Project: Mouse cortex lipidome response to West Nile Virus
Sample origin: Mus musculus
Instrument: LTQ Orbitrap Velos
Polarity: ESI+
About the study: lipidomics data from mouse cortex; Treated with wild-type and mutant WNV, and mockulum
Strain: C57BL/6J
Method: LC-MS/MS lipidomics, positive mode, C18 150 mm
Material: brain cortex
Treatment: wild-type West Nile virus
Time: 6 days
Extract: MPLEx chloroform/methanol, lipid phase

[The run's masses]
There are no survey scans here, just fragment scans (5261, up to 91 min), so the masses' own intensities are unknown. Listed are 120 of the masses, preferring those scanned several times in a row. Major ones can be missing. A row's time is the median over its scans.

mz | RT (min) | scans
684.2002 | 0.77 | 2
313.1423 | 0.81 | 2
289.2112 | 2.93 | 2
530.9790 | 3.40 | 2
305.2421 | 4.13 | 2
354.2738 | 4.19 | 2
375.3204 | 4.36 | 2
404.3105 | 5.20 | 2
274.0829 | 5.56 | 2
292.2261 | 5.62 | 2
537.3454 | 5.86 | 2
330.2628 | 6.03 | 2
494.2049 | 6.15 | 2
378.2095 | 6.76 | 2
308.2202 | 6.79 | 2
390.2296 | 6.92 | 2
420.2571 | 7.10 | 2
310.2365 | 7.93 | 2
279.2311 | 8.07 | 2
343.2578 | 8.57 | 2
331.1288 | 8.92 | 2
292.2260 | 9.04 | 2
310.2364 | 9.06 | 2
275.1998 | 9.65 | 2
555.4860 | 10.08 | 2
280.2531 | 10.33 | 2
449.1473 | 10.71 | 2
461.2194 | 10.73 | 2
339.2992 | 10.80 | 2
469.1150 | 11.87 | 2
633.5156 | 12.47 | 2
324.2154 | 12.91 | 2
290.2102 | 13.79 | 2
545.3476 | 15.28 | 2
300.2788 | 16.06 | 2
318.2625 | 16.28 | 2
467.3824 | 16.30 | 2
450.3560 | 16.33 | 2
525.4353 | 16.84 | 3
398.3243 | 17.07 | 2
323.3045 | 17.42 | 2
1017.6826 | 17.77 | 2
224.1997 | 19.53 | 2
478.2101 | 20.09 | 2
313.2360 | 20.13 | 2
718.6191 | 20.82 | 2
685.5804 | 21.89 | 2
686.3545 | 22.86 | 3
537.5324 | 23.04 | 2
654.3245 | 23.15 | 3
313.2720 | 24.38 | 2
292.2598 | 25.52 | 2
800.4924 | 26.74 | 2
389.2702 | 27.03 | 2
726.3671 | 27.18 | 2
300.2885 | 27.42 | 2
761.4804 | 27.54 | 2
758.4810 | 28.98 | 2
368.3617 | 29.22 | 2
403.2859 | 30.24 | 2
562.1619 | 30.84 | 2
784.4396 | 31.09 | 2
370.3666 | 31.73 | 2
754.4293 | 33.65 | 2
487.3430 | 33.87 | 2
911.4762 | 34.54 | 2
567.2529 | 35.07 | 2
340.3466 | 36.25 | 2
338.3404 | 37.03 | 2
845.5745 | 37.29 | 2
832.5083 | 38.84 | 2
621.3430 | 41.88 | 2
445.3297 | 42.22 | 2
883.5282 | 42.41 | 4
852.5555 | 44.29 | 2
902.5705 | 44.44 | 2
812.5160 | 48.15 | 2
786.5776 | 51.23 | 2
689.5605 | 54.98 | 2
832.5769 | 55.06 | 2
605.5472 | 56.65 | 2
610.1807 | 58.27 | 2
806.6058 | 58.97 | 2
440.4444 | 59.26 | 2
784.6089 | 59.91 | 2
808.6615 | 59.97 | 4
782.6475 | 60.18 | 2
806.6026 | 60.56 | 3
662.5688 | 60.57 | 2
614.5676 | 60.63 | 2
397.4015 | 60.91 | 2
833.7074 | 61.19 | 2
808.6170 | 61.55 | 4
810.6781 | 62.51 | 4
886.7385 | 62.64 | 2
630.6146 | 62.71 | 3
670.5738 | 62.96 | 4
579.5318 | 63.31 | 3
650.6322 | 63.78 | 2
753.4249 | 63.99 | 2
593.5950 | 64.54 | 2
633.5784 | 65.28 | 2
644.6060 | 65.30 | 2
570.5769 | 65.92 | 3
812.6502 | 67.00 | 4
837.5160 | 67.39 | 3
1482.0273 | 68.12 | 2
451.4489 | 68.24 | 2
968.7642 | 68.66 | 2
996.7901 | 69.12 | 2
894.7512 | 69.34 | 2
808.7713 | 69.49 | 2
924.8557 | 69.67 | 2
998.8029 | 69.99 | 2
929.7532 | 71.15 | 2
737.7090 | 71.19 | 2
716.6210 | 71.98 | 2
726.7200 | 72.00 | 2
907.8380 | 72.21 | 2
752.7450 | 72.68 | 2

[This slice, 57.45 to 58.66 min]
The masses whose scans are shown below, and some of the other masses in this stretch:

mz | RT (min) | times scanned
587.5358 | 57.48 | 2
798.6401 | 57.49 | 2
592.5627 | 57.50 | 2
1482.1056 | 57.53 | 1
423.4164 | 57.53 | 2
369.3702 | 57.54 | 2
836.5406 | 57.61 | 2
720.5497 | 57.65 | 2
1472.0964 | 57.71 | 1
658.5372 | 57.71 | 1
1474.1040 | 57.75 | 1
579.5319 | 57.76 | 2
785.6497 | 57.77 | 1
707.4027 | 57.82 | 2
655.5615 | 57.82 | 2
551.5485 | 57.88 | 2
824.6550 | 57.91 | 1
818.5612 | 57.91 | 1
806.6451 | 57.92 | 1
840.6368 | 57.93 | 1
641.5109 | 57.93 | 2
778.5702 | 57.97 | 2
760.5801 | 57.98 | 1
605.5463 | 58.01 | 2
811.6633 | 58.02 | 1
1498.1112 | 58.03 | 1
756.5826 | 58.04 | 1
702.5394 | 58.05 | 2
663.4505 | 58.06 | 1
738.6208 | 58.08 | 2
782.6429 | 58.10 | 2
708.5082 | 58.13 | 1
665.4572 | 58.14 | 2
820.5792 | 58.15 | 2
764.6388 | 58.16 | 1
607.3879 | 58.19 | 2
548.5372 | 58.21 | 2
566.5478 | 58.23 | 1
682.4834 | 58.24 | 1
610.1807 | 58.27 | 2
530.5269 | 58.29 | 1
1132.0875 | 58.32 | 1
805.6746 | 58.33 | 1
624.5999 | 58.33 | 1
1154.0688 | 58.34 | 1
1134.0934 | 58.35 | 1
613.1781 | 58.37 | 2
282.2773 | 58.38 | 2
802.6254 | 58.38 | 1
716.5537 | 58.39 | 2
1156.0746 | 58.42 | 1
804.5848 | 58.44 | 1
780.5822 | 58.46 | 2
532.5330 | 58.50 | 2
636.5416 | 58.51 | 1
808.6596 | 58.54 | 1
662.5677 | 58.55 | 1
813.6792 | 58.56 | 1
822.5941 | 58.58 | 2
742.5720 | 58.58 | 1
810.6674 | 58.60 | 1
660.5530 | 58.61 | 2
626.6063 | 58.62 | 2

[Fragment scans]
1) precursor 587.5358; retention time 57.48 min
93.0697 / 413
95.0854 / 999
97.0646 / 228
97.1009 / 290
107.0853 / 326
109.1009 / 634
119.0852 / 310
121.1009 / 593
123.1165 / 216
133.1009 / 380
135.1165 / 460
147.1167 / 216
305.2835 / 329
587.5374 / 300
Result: Tentative composition C39H71O3+. Estimated probability 0.71.
Peaks: 93.0697 = C7H9+; 95.0854 = C7H11+; 97.0646 = C6H9O+; 97.1009 = C7H13+; 107.0853 = C8H11+; 109.1009 = C8H13+; 119.0852 = C9H11+; 121.1009 = C9H13+; 123.1165 = C9H15+; 133.1009 = C10H13+; 135.1165 = C10H15+; 147.1167 = C11H15+; 305.2835 = C21H37O+; 587.5374 = C39H71O3+ (precursor)

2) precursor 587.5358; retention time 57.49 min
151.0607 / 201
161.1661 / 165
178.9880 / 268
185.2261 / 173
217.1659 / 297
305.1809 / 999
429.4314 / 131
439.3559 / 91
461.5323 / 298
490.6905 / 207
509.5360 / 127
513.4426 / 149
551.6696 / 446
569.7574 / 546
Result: Tentative composition C39H71O3+. A better scan would help confirm this. Some main peaks are unassigned, so the spectrum may be mixed.

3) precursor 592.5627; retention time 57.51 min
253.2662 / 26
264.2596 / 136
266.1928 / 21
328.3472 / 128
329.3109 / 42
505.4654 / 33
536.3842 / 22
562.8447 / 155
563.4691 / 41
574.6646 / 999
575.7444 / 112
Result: Composition C38H74NO3+; not identified further. A better scan would help confirm this. Some main peaks are unassigned, so the spectrum may be mixed.

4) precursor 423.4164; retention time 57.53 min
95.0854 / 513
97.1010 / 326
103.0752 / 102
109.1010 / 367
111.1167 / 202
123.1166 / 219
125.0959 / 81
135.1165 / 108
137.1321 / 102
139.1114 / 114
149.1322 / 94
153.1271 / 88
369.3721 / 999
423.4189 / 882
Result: Ranked ion formulas (unconfirmed): C28H55O2+ 0.65. Under C28H55O2+: peaks explained: 369.3721 C24H49O2+, 153.1271 C10H17O+, 149.1322 C11H17+, 139.1114 C9H15O+, 137.1321 C10H17+, 135.1165 C10H15+, 125.0959 C8H13O+, 123.1166 C9H15+, 111.1167 C8H15+, 109.1010 C8H13+, 103.0752 C5H11O2+, 97.1010 C7H13+, 95.0854 C7H11+.

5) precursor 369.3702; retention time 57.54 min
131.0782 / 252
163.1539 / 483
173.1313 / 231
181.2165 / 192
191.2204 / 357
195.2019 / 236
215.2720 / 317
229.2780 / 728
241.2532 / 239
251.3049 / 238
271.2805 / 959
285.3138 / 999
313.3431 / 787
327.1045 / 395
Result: Tentative composition C24H49O2+. Some main peaks are unassigned, so the spectrum may be mixed.

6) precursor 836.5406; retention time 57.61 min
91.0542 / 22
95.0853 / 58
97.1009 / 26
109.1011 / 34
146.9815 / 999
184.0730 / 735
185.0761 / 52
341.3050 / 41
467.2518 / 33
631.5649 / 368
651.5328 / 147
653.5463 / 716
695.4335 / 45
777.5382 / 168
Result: Tentative composition C46H79NO10P+. Estimated probability 0.56.
Peaks: 95.0853 = C7H11+; 184.0730 = C5H15NO4P+; 341.3050 = C21H41O3+; 631.5649 = C41H75O4+; 653.5463 = C43H73O4+

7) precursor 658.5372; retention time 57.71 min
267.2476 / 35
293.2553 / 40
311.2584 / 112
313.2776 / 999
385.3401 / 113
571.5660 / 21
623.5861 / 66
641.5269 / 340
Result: Tentative composition C41H72NO5+. A better scan would help confirm this.

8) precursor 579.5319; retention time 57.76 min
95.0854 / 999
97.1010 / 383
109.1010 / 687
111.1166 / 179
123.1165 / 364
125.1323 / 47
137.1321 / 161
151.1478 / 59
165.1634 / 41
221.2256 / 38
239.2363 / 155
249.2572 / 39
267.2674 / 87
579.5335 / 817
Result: Composition C37H71O4+; not identified further. Estimated probability 1.00. Likely class: Glycerolipids.
Peaks: 95.0854 = C7H11+; 97.1010 = C7H13+; 109.1010 = C8H13+; 111.1166 = C8H15+; 123.1165 = C9H15+; 125.1323 = C9H17+; 137.1321 = C10H17+; 151.1478 = C11H19+; 165.1634 = C12H21+; 239.2363 = C16H31O+; 267.2674 = C18H35O+; 579.5335 = C37H71O4+ (precursor)

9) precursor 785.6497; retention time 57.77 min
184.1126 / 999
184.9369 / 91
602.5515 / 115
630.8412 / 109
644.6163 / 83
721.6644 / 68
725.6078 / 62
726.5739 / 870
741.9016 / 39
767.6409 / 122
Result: A weak lead: SM 40:2;O2, C45H89N2O6P, [M+H]+. A better scan would help confirm this. Estimated probability 0.67.
Peaks: 184.1126 = C13H14N+; 602.5515 = C39H72NO3+; 767.6409 = C45H88N2O5P+ (loss of H2O)

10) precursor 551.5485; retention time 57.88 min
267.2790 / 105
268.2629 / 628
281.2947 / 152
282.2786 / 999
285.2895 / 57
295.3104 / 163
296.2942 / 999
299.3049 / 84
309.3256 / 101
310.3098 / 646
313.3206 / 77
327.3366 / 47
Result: [M+H]+ of C35H70N2O2; a weak lead is N-[2-(hexadecanoylamino)ethyl]heptadecanamide, CCCCCCCCCCCCCCCCC(=O)NCCNC(=O)CCCCCCCCCCCCCCC or something close to it. Estimated probability 0.57. Likely class: Fatty Acyls.
Peaks: 267.2790 = C17H35N2+; 268.2629 = C17H34NO+; 281.2947 = C18H37N2+; 282.2786 = C18H36NO+; 285.2895 = C17H37N2O+; 295.3104 = C19H39N2+; 296.2942 = C19H38NO+; 299.3049 = C18H39N2O+; 309.3256 = C20H41N2+; 310.3098 = C20H40NO+; 313.3206 = C19H41N2O+; 327.3366 = C20H43N2O+

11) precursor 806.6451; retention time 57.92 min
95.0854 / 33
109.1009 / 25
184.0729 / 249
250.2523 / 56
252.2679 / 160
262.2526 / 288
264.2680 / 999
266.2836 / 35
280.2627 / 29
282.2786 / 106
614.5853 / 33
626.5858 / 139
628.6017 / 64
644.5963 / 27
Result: A weak lead: HexCer 42:4;O2, C48H87NO8, [M+H]+. Estimated probability 0.53.
Peaks: 250.2523 = C17H32N+; 252.2679 = C17H34N+; 262.2526 = C18H32N+; 264.2680 = C18H34N+; 282.2786 = C18H36NO+; 626.5858 = C42H76NO2+; 628.6017 = C42H78NO2+

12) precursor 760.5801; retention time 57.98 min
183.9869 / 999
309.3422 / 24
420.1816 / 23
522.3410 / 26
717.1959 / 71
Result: Tentative composition C42H83NO8P+.

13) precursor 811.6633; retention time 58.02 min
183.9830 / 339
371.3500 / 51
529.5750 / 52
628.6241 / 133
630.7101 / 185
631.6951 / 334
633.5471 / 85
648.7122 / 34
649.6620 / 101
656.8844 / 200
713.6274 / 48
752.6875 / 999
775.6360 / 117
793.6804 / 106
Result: Tentative composition C47H92N2O6P+. A better scan would help confirm this.

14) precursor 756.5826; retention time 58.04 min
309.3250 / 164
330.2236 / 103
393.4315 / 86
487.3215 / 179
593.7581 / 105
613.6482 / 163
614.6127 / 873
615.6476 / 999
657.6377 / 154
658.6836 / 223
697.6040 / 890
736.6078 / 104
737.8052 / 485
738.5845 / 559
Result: Tentative composition C43H83NO7P+. A better scan would help confirm this.

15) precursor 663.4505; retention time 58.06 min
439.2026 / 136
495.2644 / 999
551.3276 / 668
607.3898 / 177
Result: [M+H]+ of C42H63O4P, probably Tris(2,4-di-tert-butylphenyl)phosphate, CC(C)(C)c1ccc(OP(=O)(Oc2ccc(C(C)(C)C)cc2C(C)(C)C)Oc2ccc(C(C)(C)C)cc2C(C)(C)C)c(C(C)(C)C)c1. Estimated probability 0.80. Likely class: Organic phosphoric acids and derivatives.
Chance of each structure for C42H63O4P [M+H]+: Tris(2,4-di-tert-butylphenyl)phosphate, CC(C)(C)c1ccc(OP(=O)(Oc2ccc(C(C)(C)C)cc2C(C)(C)C)Oc2ccc(C(C)(C)C)cc2C(C)(C)C)c(C(C)(C)C)c1 0.80; tris(3,5-ditert-butylphenyl) phosphate, CC(C)(C)c1cc(OP(=O)(Oc2cc(C(C)(C)C)cc(C(C)(C)C)c2)Oc2cc(C(C)(C)C)cc(C(C)(C)C)c2)cc(C(C)(C)C)c1 0.04; other 0.16
Peaks: 439.2026 = C26H32O4P+; 495.2644 = C30H40O4P+; 551.3276 = C34H48O4P+; 607.3898 = C38H56O4P+ (loss of C4H8)

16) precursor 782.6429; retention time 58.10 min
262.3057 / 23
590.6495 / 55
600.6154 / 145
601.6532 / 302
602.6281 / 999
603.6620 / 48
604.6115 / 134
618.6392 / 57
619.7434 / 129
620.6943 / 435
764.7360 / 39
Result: Tentative composition C46H88NO8+. A better scan would help confirm this.

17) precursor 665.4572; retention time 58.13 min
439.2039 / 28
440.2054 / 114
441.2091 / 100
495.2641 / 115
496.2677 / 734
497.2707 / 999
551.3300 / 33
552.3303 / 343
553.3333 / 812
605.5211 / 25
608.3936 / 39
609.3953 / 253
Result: Tentative composition C42H64O4P+. The selected precursor is its M+2 isotope peak.

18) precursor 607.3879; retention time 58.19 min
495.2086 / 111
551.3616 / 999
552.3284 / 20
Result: C38H56O4P+; most likely C38H55O4P as [M+H]+. No structure assigned. A better scan would help confirm this. Estimated probability 0.75.
Chance of each structure for C38H55O4P [M+H]+: CC(C)(C)c1ccc(OP(=O)(Oc2ccc(C(C)(C)C)cc2C(C)(C)C)Oc2ccc(C(C)(C)C)cc2C(C)(C)C)cc1 (in silico) 0.11; (2-tert-butylphenyl) bis(2,4-ditert-butylphenyl) phosphate, CC(C)(C)c1ccc(OP(=O)(Oc2ccccc2C(C)(C)C)Oc2ccc(C(C)(C)C)cc2C(C)(C)C)c(C(C)(C)C)c1 0.05; other 0.84
Peaks: 551.3616 = C35H52O3P+ (loss of C3H4O)

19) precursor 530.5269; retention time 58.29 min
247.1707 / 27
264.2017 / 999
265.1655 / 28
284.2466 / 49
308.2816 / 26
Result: Tentative composition C36H68NO+. This ion alone may not settle the call. Some main peaks are unassigned, so the spectrum may be mixed.

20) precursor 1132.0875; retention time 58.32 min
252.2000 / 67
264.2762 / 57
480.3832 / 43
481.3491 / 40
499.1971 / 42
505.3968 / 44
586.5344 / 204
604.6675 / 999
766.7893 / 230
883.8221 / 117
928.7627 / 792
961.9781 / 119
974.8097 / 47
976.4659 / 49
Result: Composition C72H143N2O6+; not identified further. This ion alone may not settle the call. Some main peaks are unassigned, so the spectrum may be mixed.

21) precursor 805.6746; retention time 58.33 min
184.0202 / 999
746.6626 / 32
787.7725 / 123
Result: Tentative composition C45H94N2O7P+. A better scan would help confirm this.

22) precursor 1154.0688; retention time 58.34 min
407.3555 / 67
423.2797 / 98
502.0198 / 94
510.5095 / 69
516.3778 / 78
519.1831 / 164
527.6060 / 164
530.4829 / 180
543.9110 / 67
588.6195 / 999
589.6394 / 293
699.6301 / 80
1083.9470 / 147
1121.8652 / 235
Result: Composition C72H142N2NaO6+; not identified further. This ion alone may not settle the call. Some main peaks are unassigned, so the spectrum may be mixed.

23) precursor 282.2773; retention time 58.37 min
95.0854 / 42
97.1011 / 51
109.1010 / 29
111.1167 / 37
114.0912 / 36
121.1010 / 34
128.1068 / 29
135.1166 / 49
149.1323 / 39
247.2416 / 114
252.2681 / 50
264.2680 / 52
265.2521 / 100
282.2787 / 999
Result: A weak lead: FA 18:1 amide, C18H35NO, [M+H]+. Estimated probability 0.50.
Peaks: 95.0854 = C7H11+; 97.1011 = C7H13+; 109.1010 = C8H13+; 111.1167 = C8H15+; 114.0912 = C6H12NO+; 121.1010 = C9H13+; 128.1068 = C7H14NO+; 135.1166 = C10H15+; 149.1323 = C11H17+; 247.2416 = C18H31+ (loss of H2O + NH3); 252.2681 = C17H34N+ (loss of CH2O); 264.2680 = C18H34N+ (loss of H2O); 265.2521 = C18H33O+ (loss of NH3); 282.2787 = C18H36NO+ (precursor)

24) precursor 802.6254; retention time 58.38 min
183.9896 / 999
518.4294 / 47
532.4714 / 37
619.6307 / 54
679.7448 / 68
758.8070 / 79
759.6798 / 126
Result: Tentative composition C45H89NO8P+. A better scan would help confirm this. Some main peaks are unassigned, so the spectrum may be mixed.

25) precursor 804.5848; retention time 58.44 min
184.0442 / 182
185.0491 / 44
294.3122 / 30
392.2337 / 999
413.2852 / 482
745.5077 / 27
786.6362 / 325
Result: Tentative composition C47H83NO7P+. Estimated probability 0.83. Likely class: Glycerophospholipids. A better scan would help confirm this.
Peaks: 392.2337 = C22H35NO3P+; 413.2852 = C30H37O+

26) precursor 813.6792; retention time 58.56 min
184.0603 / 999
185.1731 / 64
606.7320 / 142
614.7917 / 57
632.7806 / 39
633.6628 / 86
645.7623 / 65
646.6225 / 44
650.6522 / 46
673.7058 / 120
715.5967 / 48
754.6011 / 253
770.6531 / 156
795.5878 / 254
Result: Tentative composition C47H94N2O6P+. This ion alone may not settle the call.

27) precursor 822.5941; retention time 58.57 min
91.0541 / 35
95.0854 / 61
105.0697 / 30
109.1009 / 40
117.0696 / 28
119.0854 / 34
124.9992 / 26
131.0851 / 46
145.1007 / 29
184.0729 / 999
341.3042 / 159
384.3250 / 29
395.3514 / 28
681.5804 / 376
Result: Tentative composition C47H85NO8P+. Estimated probability 0.80. Likely class: Glycerophospholipids.
Peaks: 95.0854 = C7H11+; 131.0851 = C10H11+; 184.0729 = C5H15NO4P+; 341.3042 = C21H41O3+; 681.5804 = C45H77O4+

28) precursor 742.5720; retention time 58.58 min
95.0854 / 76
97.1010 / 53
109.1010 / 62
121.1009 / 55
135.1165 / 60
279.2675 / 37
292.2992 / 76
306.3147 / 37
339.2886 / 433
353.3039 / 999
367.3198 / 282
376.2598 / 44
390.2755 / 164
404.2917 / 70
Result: Tentative composition C42H81NO7P+.
Peaks: 95.0854 = C7H11+; 97.1010 = C7H13+; 109.1010 = C8H13+; 121.1009 = C9H13+; 135.1165 = C10H15+; 292.2992 = C20H38N+; 339.2886 = C21H39O3+; 353.3039 = C22H41O3+; 367.3198 = C23H43O3+; 376.2598 = C19H39NO4P+; 390.2755 = C20H41NO4P+; 404.2917 = C21H43NO4P+

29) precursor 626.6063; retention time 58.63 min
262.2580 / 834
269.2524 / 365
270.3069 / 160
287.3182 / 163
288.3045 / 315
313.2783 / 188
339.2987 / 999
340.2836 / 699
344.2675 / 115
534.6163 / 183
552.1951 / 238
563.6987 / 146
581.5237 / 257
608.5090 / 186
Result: Tentative composition C39H80NO4+.

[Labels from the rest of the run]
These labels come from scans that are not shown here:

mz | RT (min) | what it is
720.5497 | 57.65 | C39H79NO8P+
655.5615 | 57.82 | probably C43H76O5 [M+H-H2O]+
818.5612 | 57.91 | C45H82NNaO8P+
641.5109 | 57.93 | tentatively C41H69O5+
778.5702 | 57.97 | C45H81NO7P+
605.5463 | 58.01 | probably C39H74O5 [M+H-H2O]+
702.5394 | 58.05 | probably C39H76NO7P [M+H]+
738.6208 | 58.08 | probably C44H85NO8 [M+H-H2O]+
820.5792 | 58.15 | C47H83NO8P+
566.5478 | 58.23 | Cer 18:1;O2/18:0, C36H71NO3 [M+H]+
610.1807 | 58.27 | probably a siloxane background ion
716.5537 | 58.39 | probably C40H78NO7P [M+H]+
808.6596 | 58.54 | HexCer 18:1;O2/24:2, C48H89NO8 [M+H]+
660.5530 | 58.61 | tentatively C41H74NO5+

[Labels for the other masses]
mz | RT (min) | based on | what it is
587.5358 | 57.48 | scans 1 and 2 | tentatively C39H71O3+
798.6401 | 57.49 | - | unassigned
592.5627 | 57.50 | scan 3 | probably C38H74NO3+ (the spectrum may be mixed)
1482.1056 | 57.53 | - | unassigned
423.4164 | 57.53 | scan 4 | unassigned
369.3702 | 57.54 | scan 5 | tentatively C24H49O2+ (the spectrum may be mixed)
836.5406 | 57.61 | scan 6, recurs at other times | tentatively C46H79NO10P+ (perhaps background, or a peak's tail)
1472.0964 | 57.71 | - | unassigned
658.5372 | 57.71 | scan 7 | tentatively C41H72NO5+
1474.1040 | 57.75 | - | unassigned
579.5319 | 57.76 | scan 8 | C37H71O4+
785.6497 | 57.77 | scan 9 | tentatively SM 40:2;O2, C45H89N2O6P [M+H]+
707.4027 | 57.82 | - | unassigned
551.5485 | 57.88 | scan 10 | tentatively N-[2-(hexadecanoylamino)ethyl]heptadecanamide or an isomer, C35H70N2O2 [M+H]+, usually a lab contaminant
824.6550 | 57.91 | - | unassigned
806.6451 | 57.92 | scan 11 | tentatively HexCer 42:4;O2, C48H87NO8 [M+H]+
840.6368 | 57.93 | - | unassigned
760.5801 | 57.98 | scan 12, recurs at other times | tentatively C42H83NO8P+ (perhaps background, or a peak's tail)
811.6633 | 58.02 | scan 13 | tentatively C47H92N2O6P+
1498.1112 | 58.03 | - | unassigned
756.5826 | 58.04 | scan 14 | tentatively C43H83NO7P+
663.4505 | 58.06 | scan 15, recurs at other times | likely Tris(2,4-di-tert-butylphenyl)phosphate, C42H63O4P [M+H]+, usually a lab contaminant (perhaps background, or a peak's tail)
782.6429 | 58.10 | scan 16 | tentatively C46H88NO8+
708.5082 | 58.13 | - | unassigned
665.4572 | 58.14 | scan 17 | perhaps an isotope peak of C42H64O4P+
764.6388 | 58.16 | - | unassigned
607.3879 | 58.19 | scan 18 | probably C38H55O4P [M+H]+
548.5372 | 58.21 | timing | probably [M+H-H2O]+ of the molecule that gives 566.5478 (Cer 18:1;O2/18:0)
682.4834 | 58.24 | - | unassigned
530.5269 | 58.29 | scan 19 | tentatively C36H68NO+ (the spectrum may be mixed)
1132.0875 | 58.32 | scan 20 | probably C72H143N2O6+ (the spectrum may be mixed)
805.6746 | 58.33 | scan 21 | tentatively C45H94N2O7P+
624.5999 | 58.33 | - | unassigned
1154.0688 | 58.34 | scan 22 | probably C72H142N2NaO6+ (the spectrum may be mixed)
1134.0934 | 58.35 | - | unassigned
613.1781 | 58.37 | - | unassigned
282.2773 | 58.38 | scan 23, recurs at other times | tentatively FA 18:1 amide, C18H35NO [M+H]+, usually a lab contaminant (perhaps background, or a peak's tail)
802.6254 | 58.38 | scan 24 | tentatively C45H89NO8P+ (the spectrum may be mixed)
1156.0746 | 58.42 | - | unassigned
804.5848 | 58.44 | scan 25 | tentatively C47H83NO7P+
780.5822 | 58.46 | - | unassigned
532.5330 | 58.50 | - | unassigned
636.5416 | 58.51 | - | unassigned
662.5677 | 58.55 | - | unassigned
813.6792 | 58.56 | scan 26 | tentatively C47H94N2O6P+
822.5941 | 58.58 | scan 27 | tentatively C47H85NO8P+
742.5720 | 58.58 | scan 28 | tentatively C42H81NO7P+
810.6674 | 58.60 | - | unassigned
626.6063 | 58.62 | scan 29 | tentatively C39H80NO4+

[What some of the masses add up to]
- At 58.23 min, 2 masses probably come from one molecule, Cer 18:1;O2/18:0 (C36H71NO3): 566.5478 [M+H]+ and 548.5372 [M+H-H2O]+.